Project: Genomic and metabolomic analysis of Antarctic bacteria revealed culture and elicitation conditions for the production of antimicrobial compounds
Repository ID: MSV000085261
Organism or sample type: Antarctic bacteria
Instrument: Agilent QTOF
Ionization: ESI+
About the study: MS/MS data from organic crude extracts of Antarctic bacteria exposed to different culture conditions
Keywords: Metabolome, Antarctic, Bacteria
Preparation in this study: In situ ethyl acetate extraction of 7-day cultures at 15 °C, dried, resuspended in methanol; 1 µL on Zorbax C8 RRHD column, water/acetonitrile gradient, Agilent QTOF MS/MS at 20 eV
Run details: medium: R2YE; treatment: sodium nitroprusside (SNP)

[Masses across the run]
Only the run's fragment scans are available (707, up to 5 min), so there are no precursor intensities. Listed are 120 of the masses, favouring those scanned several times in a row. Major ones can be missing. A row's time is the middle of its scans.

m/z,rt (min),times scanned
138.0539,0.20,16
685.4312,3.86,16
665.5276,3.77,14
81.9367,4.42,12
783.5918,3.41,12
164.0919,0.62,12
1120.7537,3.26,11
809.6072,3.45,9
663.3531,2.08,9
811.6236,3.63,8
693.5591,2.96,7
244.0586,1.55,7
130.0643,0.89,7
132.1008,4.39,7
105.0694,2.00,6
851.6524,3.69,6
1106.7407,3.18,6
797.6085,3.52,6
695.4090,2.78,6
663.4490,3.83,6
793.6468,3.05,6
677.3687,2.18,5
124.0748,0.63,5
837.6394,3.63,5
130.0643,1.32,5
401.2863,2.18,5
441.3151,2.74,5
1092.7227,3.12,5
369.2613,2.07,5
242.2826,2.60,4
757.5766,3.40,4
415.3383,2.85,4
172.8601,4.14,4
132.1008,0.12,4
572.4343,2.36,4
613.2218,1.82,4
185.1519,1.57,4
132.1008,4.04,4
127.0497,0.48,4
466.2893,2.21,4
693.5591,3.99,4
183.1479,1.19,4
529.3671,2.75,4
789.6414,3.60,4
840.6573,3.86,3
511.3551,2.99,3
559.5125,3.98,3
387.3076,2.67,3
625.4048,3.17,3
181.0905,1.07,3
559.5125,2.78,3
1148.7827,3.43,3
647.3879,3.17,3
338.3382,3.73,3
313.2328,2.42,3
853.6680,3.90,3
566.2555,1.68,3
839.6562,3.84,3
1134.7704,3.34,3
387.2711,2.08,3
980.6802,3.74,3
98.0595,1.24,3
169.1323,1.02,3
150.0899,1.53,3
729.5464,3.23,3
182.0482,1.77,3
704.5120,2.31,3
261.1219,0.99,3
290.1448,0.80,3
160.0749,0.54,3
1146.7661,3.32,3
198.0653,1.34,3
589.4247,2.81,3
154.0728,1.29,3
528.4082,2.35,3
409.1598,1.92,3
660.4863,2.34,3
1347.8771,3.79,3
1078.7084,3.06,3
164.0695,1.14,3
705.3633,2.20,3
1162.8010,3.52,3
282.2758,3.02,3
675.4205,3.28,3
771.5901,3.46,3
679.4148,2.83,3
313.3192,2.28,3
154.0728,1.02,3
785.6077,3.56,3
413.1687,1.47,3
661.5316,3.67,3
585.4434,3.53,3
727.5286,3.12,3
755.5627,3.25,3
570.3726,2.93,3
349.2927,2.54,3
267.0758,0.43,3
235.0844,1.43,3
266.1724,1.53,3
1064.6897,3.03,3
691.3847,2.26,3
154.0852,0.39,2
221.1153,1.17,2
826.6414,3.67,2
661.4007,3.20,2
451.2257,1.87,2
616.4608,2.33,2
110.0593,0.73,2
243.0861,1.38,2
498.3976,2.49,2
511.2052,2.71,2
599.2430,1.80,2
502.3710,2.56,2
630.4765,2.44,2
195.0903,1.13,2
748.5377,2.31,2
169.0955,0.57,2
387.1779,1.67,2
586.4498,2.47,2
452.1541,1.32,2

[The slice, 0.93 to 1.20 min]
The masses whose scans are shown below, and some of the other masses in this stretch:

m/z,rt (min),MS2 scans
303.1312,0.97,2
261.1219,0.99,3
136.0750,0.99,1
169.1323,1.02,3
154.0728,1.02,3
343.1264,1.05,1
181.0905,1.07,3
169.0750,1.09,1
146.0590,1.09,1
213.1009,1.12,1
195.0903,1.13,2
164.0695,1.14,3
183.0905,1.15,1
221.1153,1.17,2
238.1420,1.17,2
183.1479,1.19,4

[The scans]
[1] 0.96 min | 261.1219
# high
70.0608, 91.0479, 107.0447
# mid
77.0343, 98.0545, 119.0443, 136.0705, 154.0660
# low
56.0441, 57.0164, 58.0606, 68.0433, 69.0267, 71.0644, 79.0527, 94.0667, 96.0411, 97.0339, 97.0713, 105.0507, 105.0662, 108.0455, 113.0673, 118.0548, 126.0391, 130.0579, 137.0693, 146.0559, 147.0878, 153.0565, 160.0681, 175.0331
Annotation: Composition C14H17N2O3+; not identified further. A better scan would help confirm this. Some main peaks are unassigned, so the spectrum may be mixed.

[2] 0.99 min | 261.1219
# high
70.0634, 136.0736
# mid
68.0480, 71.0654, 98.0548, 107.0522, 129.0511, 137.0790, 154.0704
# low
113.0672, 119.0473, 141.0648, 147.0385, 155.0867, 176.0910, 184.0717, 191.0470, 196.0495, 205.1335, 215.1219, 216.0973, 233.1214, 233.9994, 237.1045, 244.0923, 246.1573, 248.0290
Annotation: Composition C14H17N2O3+; not identified further. A better scan would help confirm this. Some main peaks are unassigned, so the spectrum may be mixed.

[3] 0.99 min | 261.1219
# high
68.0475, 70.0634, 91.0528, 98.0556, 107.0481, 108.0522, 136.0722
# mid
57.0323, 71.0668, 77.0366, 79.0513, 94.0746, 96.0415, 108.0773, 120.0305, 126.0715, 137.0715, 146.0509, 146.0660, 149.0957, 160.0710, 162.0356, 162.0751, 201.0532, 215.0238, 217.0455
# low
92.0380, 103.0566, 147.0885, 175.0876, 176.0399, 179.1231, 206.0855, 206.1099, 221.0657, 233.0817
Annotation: Tentatively cyclo(tyrosyl-prolyl), O=C1NC(Cc2ccc(O)cc2)C(=O)N2CCCC12 or a related isomer (C14H16N2O3, [M+H]+).

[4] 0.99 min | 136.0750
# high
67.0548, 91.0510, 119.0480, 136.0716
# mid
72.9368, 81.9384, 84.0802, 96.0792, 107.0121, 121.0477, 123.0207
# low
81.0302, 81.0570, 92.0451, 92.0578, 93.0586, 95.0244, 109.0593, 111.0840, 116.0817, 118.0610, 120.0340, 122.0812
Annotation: Precursor loses NH3 to 119.0480. By mass alone: 67.0548 C5H7+. Formula: undetermined. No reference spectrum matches.

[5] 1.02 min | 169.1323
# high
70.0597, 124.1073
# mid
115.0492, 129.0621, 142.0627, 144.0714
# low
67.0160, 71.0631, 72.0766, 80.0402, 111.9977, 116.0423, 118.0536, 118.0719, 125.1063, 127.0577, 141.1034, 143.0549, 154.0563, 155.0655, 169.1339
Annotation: Composition C9H17N2O+; not identified further. A better scan would help confirm this. Some main peaks are unassigned, so the spectrum may be mixed.

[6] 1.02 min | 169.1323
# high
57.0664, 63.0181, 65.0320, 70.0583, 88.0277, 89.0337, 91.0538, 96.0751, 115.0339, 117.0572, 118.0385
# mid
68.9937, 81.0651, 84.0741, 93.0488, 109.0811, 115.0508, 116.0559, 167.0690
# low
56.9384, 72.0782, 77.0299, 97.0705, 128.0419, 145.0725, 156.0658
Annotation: Tentative composition C9H17N2O+. A better scan would help confirm this. Some main peaks are unassigned, so the spectrum may be mixed.

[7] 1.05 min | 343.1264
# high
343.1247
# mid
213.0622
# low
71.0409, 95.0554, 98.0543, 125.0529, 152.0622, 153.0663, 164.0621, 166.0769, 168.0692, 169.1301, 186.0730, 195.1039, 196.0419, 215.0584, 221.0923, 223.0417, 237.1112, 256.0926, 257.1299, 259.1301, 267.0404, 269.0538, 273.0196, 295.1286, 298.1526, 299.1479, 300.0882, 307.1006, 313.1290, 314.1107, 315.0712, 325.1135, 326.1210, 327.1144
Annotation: Tentative formulas, best first: C16H20N2NaO5+, score 0.11. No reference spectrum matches.

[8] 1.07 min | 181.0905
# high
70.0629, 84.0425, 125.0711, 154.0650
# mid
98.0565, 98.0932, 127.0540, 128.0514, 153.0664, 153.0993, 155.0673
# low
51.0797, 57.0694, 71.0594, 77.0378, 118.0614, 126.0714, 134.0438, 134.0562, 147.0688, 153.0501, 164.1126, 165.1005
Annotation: By mass alone: 57.0694 C4H9+. Formula: undetermined. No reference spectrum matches.

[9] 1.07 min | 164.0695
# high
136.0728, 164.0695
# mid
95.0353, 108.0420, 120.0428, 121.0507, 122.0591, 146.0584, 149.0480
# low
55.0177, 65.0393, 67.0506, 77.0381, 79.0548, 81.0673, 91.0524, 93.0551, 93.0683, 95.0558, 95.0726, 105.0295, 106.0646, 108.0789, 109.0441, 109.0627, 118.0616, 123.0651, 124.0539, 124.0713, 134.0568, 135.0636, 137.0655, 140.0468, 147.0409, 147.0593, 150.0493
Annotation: C9H10NO2+; most likely C9H9NO2 as [M+H]+. No structure assigned. A better scan would help confirm this.
Peak formulas, by exact mass: 55.0177 C3H3O+ (loss of C6H7NO) | 65.0393 C5H5+ (loss of C4H5NO2) | 77.0381 C6H5+ (loss of C3H5NO2) | 79.0548 C6H7+ (loss of C3H3NO2) | 91.0524 C7H7+ (loss of C2H3NO2) | 93.0683 C7H9+ (loss of C2HNO2) | 106.0646 C7H8N+ (loss of C2H2O2) | 108.0789 C7H10N+ (loss of C2O2) | 120.0428 C7H6NO+ (loss of C2H4O) | 122.0591 C7H8NO+ (loss of C2H2O) | 146.0584 C9H8NO+ (loss of H2O) | 164.0695 precursor

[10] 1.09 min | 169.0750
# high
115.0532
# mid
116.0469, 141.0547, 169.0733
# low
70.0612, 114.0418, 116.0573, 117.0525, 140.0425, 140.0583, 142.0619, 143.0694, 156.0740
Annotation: [M+H]+ of C11H8N2; best candidate, uncertain: Norharman, c1ccc2c(c1)[nH]c1cnccc12. Likely class: Indoles and derivatives. A better scan would help confirm this.
Peak formulas, by exact mass: 115.0532 C9H7+ (loss of C2H2N2)
Chance of each structure for C11H8N2 [M+H]+: Norharman, c1ccc2c(c1)[nH]c1cnccc12 (55%) | 5-Carboline, c1ccc2c(c1)[nH]c1ccncc12 (4%) | something else (41%)

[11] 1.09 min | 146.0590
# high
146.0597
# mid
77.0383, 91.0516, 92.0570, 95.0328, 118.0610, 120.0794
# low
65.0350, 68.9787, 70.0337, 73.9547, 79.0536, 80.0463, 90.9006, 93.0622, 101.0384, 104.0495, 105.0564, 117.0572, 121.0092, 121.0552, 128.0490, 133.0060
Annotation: Comes out with scan 9, and together they fit one molecule, C9H9NO2, as [M+H]+ there and [M+H-H2O]+ here. So this ion is probably C9H8NO+.

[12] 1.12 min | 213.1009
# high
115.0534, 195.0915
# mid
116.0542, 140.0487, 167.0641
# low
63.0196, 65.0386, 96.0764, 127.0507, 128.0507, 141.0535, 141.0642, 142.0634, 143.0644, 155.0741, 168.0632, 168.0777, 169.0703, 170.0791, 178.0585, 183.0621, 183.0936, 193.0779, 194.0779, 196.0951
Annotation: C13H13N2O+; most likely C13H12N2O as [M+H]+. No structure assigned. A better scan would help confirm this.
Peak formulas, by exact mass: 115.0534 C9H7+ (loss of C4H6N2O) | 140.0487 C10H6N+ (loss of C3H7NO) | 142.0634 C10H8N+ (loss of C3H5NO) | 195.0915 C13H11N2+ (loss of H2O)
Chance of each structure for C13H12N2O [M+H]+: Cordysinin C, CC(O)c1nccc2c1[nH]c1ccccc12 (13%) | 2-(1H-perimidin-2-yl)ethanol, OCCC1=Nc2cccc3cccc(c23)N1 (4%) | 2-(9H-beta-Carbolin-1-yl)ethanol, OCCc1nccc2c1[nH]c1ccccc12 (4%) | something else (79%)

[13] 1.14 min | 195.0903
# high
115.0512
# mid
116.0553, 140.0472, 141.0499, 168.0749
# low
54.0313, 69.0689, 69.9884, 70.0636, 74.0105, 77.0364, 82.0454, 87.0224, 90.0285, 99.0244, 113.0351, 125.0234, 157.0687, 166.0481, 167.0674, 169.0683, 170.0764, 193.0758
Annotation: Elutes with scan 12, and the two masses fit one molecule, C13H12N2O, as [M+H]+ there and [M+H-H2O]+ here. So this ion is probably C13H11N2+.

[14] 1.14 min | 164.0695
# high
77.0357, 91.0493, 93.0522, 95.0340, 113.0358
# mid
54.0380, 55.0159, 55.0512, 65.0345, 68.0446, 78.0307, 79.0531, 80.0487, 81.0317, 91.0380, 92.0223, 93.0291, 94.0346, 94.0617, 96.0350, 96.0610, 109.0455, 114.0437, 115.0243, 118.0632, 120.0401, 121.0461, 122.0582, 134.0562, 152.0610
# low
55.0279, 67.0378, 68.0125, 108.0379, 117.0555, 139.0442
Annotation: Tentative composition C9H10NO2+. Some main peaks are unassigned, so the spectrum may be mixed.

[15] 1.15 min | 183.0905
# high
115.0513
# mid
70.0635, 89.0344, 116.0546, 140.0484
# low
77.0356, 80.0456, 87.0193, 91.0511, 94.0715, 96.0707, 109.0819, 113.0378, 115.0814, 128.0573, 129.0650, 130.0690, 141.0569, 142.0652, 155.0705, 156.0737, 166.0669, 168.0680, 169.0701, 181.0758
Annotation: Composition C12H11N2+; not identified further. A better scan would help confirm this. Some main peaks are unassigned, so the spectrum may be mixed.

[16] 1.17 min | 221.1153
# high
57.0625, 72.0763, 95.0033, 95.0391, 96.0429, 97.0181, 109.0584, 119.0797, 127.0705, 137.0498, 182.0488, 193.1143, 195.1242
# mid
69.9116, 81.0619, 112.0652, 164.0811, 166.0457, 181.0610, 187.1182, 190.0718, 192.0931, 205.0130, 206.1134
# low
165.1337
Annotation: Precursor loses CH5N to 190.0718. Formula: undetermined. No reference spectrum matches.

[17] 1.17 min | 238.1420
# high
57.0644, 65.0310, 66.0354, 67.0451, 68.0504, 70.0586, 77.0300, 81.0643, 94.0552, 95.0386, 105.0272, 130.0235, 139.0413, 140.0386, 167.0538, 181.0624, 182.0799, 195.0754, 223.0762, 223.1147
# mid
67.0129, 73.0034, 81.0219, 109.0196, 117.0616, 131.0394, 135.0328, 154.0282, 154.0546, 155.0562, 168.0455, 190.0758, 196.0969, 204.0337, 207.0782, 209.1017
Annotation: Precursor loses C3H6 to 196.0969, C4H8 to 182.0799. By mass alone: 68.0504 C4H6N+. Formula: undetermined. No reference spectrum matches.

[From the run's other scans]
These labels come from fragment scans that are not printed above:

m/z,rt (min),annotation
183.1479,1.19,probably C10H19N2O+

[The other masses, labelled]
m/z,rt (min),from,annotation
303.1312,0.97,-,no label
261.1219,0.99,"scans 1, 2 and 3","tentatively cyclo(tyrosyl-prolyl) or an isomer, C14H16N2O3 [M+H]+"
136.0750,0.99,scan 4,no label
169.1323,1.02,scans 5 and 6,probably C9H17N2O+ (the spectrum may be mixed)
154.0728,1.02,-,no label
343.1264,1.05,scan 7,no label
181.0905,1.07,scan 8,no label
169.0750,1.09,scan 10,"tentatively Norharman, C11H8N2 [M+H]+"
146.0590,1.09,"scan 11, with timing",probably [M+H-H2O]+ of the molecule that gives 164.0695 (C9H9NO2)
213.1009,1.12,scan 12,probably C13H12N2O [M+H]+
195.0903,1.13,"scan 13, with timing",probably [M+H-H2O]+ of the molecule that gives 213.1009 (C13H12N2O)
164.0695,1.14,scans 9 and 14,probably C9H9NO2 [M+H]+
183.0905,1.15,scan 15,probably C12H11N2+ (the spectrum may be mixed)
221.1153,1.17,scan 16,no label
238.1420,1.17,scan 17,no label

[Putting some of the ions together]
- At 1.12 min, 2 masses probably come from one molecule, C13H12N2O: 213.1009 [M+H]+ and 195.0903 [M+H-H2O]+.
- At 1.14 min, 2 masses probably come from one molecule, C9H9NO2: 164.0695 [M+H]+ and 146.0590 [M+H-H2O]+.